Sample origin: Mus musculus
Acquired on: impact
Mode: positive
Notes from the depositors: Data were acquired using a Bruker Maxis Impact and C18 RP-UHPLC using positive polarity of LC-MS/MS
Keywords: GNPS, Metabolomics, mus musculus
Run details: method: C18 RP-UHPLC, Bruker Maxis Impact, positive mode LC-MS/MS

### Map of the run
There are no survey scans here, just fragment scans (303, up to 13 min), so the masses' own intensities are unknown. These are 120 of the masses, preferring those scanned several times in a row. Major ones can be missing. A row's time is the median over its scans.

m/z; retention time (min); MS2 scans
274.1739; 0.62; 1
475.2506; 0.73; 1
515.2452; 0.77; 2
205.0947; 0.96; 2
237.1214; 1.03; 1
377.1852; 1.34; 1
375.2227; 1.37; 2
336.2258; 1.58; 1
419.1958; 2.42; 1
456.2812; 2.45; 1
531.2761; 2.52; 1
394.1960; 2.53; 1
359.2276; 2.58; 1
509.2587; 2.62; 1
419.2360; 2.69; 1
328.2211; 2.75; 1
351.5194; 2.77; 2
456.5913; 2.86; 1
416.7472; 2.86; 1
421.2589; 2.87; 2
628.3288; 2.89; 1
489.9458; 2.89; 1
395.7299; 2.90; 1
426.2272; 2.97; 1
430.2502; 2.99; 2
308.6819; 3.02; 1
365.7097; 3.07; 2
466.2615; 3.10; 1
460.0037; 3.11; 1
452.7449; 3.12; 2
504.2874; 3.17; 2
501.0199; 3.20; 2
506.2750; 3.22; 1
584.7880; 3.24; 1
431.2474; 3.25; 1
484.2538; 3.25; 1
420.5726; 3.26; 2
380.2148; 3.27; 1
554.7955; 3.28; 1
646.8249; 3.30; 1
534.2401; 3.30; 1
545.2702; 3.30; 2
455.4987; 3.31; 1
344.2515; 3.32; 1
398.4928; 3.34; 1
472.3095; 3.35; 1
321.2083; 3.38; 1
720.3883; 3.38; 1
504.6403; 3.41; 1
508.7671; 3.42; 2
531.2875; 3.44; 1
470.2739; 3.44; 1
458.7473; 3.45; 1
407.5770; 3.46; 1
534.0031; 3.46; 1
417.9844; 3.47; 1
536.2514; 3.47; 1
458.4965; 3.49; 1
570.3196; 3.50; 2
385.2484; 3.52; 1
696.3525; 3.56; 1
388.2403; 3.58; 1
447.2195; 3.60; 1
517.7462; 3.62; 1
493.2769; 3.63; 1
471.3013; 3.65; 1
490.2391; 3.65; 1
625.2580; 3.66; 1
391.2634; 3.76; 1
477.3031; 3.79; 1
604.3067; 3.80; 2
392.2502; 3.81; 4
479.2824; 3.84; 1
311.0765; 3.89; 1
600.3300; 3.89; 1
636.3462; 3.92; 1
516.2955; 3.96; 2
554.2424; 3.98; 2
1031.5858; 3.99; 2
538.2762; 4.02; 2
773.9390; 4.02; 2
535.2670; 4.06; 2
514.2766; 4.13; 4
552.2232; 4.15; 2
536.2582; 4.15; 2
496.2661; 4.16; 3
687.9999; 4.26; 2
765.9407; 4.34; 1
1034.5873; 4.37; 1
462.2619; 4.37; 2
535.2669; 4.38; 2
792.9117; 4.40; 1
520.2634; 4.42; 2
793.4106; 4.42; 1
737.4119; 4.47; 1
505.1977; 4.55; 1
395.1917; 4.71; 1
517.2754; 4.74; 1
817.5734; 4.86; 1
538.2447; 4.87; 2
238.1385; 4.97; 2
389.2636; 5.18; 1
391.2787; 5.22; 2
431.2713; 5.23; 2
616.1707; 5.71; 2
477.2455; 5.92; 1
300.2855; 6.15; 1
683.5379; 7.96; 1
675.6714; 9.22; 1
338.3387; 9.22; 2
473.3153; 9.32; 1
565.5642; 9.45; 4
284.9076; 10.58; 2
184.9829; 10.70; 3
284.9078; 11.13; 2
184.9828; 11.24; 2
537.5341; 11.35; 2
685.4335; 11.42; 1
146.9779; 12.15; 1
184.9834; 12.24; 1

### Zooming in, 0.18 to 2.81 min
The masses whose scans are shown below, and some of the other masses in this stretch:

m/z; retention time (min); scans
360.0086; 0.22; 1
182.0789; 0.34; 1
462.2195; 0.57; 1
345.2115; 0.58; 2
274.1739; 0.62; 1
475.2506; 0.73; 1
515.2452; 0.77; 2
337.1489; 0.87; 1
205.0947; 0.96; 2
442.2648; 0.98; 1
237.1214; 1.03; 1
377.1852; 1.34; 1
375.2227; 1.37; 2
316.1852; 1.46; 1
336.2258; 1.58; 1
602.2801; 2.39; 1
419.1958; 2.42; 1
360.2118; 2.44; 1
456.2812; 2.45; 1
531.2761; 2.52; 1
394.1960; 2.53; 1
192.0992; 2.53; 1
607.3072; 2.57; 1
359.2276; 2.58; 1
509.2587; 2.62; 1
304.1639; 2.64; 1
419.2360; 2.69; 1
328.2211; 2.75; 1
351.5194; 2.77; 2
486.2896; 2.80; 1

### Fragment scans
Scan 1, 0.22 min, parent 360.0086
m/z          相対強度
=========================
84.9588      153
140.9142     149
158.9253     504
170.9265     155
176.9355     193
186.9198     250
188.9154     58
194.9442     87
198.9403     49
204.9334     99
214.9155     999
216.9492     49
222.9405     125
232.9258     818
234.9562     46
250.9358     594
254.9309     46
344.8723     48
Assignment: Likely inorganic or metal-containing ion. (p = 0.80)

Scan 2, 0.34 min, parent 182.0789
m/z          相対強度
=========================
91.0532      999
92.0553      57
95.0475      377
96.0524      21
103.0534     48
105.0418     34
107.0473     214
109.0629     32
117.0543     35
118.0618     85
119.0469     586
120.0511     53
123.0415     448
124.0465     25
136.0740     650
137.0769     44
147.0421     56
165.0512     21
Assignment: Precursor loses C2H5NO2 to 107.0473. Tentative formulas, best first: C7H13NNaO3+ 0.13.

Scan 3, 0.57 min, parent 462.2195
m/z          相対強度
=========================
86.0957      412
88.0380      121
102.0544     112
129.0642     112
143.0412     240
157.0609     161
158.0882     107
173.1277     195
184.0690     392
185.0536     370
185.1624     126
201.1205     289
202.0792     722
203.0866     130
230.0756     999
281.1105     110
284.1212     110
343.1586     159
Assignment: Fragments with one fitting formula: 102.0544 C4H8NO2+, 88.0380 C3H6NO2+, 86.0957 C5H12N+. Possible markers: 86.0957 (leucine or isoleucine immonium).

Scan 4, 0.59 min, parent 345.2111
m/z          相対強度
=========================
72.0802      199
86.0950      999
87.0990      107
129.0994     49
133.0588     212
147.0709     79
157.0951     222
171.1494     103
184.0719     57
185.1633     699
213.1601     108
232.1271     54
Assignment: Likely formula C15H28N4O5 ([M+H]+, ion C15H29N4O5+). (p = 0.96). Class: Polypeptides.
Assigned peaks: 72.0802 = C4H10N+; 86.0950 = C5H12N+; 171.1494 = C9H19N2O+ (loss of C6H10N2O4); 184.0719 = C7H10N3O3+ (loss of C8H19NO2); 185.1633 = C10H21N2O+ (loss of C5H8N2O4); 213.1601 = C11H21N2O2+ (loss of C4H8N2O3); 232.1271 = C9H18N3O4+ (loss of C6H11NO)
Ranked candidates for C15H28N4O5 [M+H]+: Val-Leu-Asn, CC(C)CC(NC(=O)C(N)C(C)C)C(=O)NC(CC(N)=O)C(=O)O 0.21; Val-Ile-Asn, CCC(C)C(NC(=O)C(N)C(C)C)C(=O)NC(CC(N)=O)C(=O)O 0.08; not listed 0.71

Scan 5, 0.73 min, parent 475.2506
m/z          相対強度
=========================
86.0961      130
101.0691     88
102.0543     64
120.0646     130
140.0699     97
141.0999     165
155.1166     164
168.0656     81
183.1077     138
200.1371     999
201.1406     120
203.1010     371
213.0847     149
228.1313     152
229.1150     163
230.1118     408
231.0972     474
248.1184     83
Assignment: Fragments with one fitting formula: 120.0646 C4H10NO3+, 102.0543 C4H8NO2+, 86.0961 C5H12N+.

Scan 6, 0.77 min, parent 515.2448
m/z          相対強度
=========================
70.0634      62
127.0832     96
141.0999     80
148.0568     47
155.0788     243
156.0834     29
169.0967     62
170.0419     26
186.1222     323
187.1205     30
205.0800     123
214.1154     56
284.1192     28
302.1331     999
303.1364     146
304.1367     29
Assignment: Likely formula C21H34N6O9 ([M+H]+, ion C21H35N6O9+). (p = 1.00). Class: Carboxylic acids and derivatives.
Assigned peaks: 155.0788 = C5H9N5O+•; 169.0967 = C8H13N2O2+; 302.1331 = C12H20N3O6+
Ranked candidates for C21H34N6O9 [M+H]+: CC(C)C(NC(=O)C(N)CC(N)=O)C(=O)N1CCCC1C(=O)NCC(=O)NC(CCC(=O)O)C(=O)O (in silico) 0.21; not listed 0.79

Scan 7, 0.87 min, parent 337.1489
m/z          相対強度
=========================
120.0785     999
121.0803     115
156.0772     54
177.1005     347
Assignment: Tentative composition C15H21N4O5+. This scan alone may not settle the call. (p = 0.69).
Assigned peaks: 156.0772 = C6H10N3O2+ (loss of C9H11NO3); 177.1005 = C10H13N2O+ (loss of C5H8N2O4)

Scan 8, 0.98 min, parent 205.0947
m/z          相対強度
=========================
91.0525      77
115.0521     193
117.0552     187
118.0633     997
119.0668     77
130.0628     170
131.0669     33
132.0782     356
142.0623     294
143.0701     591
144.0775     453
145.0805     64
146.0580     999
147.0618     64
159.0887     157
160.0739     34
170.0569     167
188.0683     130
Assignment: Precursor loses NH3 to 188.0683, H2O + NH3 to 170.0569, CH2O2 to 159.0887, C2H5NO2 to 130.0628.

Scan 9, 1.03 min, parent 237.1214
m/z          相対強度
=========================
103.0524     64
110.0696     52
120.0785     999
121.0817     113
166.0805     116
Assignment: Tentative composition C12H17N2O3+. This scan alone may not settle the call. (p = 0.67).
Ranked candidates for C12H16N2O3 [M+H]+: 2-(ethylcarbamoylamino)-3-phenylpropanoic acid, CCNC(=O)NC(Cc1ccccc1)C(=O)O 0.09; Ala-phe, CC(N)C(=O)NC(Cc1ccccc1)C(=O)O 0.07; beta-Ala-Phe, NCCC(=O)NC(Cc1ccccc1)C(=O)O 0.03; not listed 0.81

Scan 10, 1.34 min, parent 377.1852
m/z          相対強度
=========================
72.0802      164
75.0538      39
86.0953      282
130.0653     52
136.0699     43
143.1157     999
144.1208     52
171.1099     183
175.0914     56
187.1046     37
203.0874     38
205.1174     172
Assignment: Fragments with one fitting formula: 130.0653 C9H8N+, 86.0953 C5H12N+, 72.0802 C4H10N+. Possible markers: 86.0953 (leucine or isoleucine immonium).

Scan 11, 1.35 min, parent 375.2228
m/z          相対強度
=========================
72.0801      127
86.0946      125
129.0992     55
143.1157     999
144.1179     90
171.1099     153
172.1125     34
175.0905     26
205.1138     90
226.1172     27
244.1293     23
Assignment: Tentative composition C16H31N4O6+. The call may need more than this one scan. Some main peaks are unassigned, so the spectrum may be mixed.

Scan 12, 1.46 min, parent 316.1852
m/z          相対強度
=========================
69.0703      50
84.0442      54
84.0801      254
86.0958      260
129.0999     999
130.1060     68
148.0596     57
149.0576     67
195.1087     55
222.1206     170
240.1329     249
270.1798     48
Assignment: Tentative composition C14H26N3O5+. The call may need more than this one scan.

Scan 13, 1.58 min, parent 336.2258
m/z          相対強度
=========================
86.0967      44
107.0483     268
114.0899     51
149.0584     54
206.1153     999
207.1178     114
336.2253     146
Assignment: Likely formula C18H29N3O3 ([M+H]+, ion C18H30N3O3+). Some main peaks are unassigned, so the spectrum may be mixed.

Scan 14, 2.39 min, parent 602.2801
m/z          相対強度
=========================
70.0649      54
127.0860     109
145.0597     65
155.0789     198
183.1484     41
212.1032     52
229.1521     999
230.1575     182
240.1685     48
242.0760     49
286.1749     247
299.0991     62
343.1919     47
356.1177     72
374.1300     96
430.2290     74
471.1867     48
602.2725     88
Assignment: Fragments with one fitting formula: 145.0597 C5H9N2O3+, 70.0649 C4H8N+.

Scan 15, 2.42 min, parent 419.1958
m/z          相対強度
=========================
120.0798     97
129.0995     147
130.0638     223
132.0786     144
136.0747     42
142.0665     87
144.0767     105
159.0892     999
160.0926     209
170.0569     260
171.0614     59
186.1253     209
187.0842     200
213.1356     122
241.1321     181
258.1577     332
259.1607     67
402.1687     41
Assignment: [M+H]+ of C20H26N4O6; a weak lead is CC(C)C(NC(=O)C(N)Cc1c[nH]c2ccccc12)C(=O)NC(CC(=O)O)C(=O)O or something close to it. (p = 0.65). Class: Polypeptides.
Assigned peaks: 130.0638 = C9H8N+; 144.0767 = C5H10N3O2+; 241.1321 = C15H17N2O+ (loss of C5H10N2O5)

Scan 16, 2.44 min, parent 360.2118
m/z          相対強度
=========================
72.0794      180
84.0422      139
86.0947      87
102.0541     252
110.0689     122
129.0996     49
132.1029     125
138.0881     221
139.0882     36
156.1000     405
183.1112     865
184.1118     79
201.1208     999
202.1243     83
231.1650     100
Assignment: The ion is C16H30N3O6+. This scan alone may not settle the call.

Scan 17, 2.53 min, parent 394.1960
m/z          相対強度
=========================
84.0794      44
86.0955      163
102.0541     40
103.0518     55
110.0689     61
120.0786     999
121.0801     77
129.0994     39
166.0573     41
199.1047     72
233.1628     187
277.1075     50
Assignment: Likely formula C19H27N3O6 ([M+H]+, ion C19H28N3O6+). (p = 0.96).
Assigned peaks: 84.0794 = C5H10N+; 86.0955 = C5H12N+; 102.0541 = C4H8NO2+; 233.1628 = C14H21N2O+ (loss of C5H7NO5); 277.1075 = C15H17O5+ (loss of C4H11N3O)
Ranked candidates for C19H27N3O6 [M+H]+: Leu-Phe-Asp, CC(C)CC(N)C(=O)NC(Cc1ccccc1)C(=O)NC(CC(=O)O)C(=O)O 0.18; Ile-Phe-Asp, CCC(C)C(N)C(=O)NC(Cc1ccccc1)C(=O)NC(CC(=O)O)C(=O)O 0.05; not listed 0.77

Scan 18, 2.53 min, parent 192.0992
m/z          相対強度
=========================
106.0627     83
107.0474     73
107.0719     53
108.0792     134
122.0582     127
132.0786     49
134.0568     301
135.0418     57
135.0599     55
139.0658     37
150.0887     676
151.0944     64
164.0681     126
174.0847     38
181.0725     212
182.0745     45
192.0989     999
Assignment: Precursor loses C2H4 to 164.0681, C2H2O to 150.0887.

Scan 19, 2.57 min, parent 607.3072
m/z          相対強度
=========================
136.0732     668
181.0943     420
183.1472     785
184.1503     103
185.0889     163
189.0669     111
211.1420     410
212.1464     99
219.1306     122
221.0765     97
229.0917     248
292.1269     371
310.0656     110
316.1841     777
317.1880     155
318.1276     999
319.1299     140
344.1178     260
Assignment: Likely formula C28H42N6O9 ([M+H]+, ion C28H43N6O9+). (p = 0.98). Class: Polypeptides.
Assigned peaks: 189.0669 = C10H9N2O2+; 211.1420 = C9H17N5O+•; 344.1178 = C12H18N5O7+
Ranked candidates for C28H42N6O9 [M+H]+: CC(C)CC(NC(=O)C1CCCN1C(=O)C(CCC(N)=O)NC(=O)C(N)Cc1ccc(O)cc1)C(=O)NC(CO)C(=O)O (in silico) 0.08; CCC(C)C(NC(=O)C1CCCN1C(=O)C(CCC(N)=O)NC(=O)C(N)Cc1ccc(O)cc1)C(=O)NC(CO)C(=O)O (in silico) 0.05; not listed 0.87

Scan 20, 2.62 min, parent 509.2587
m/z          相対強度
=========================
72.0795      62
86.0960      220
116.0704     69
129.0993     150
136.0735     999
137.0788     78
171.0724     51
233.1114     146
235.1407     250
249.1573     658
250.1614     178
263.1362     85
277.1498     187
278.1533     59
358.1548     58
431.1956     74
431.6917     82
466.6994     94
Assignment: Likely formula C24H36N4O8 ([M+H]+, ion C24H37N4O8+). (p = 0.97). Class: Polypeptides.
Assigned peaks: 72.0795 = C4H10N+; 86.0960 = C5H12N+; 116.0704 = C5H10NO2+; 233.1114 = C9H17N2O5+; 277.1498 = C10H21N4O5+

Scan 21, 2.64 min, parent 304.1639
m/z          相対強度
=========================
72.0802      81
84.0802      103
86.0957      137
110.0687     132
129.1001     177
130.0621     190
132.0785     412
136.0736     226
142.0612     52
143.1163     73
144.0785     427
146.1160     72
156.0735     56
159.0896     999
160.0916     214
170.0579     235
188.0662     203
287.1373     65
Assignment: Likely tryptophylvaline, CC(C)C(NC(=O)C(N)Cc1c[nH]c2ccccc12)C(=O)O or a close isomer (C16H21N3O3, [M+H]+). (p = 0.72). Class: Carboxylic acids and derivatives.
Assigned peaks: 72.0802 = C4H10N+; 84.0802 = C5H10N+; 86.0957 = C5H12N+; 142.0612 = C5H8N3O2+ (loss of C11H14O); 143.1163 = C7H15N2O+ (loss of C9H7NO2); 146.1160 = C7H16NO2+ (loss of C9H6N2O); 287.1373 = C16H19N2O3+ (loss of NH3)

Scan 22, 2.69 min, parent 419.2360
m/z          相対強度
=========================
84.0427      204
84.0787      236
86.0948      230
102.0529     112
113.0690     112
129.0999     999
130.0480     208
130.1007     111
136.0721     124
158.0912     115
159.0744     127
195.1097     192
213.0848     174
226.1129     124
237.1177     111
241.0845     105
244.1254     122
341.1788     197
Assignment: No confident match or formula.

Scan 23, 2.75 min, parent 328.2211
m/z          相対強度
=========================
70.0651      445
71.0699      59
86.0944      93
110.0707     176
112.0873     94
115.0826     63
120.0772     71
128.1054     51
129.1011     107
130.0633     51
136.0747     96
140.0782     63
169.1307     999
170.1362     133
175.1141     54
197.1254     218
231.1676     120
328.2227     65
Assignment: Likely formula C16H29N3O4 ([M+H]+, ion C16H30N3O4+). Some main peaks are unassigned, so the spectrum may be mixed.

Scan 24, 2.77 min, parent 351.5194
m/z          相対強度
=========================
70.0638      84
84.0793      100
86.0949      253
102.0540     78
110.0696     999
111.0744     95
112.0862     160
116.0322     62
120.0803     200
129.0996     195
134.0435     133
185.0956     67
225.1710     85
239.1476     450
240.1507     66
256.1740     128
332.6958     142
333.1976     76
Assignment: Fragments with one fitting formula: 102.0540 C4H8NO2+, 70.0638 C4H8N+.

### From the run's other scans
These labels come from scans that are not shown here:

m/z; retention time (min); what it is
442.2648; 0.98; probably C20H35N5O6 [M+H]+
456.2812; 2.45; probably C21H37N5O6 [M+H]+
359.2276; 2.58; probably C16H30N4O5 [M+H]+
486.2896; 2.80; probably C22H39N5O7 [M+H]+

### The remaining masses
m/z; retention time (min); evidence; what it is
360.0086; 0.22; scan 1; probably an inorganic or metal-containing ion
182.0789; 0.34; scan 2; unassigned
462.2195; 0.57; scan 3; unassigned
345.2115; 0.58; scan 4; probably C15H28N4O5 [M+H]+
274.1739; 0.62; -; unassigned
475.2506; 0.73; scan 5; unassigned
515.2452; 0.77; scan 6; probably C21H34N6O9 [M+H]+
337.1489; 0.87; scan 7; tentatively C15H21N4O5+
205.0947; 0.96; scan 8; unassigned
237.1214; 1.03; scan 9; tentatively C12H17N2O3+
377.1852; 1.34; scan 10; unassigned
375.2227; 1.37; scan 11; tentatively C16H31N4O6+ (the spectrum may be mixed)
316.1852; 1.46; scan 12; tentatively C14H26N3O5+
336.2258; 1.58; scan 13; probably C18H29N3O3 [M+H]+ (the spectrum may be mixed)
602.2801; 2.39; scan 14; unassigned
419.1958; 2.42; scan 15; tentatively CC(C)C(NC(=O)C(N)Cc1c[nH]c2ccccc12)C(=O)NC(CC(=O)O)C(=O)O or an isomer, C20H26N4O6 [M+H]+
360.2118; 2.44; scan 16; probably C16H30N3O6+
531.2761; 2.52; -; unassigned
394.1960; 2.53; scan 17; probably C19H27N3O6 [M+H]+
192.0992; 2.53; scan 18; unassigned
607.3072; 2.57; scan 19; probably C28H42N6O9 [M+H]+
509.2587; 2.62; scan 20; probably C24H36N4O8 [M+H]+
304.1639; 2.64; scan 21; likely tryptophylvaline or an isomer, C16H21N3O3 [M+H]+
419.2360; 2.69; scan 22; unassigned
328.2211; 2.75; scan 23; probably C16H29N3O4 [M+H]+ (the spectrum may be mixed)
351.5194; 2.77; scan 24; unassigned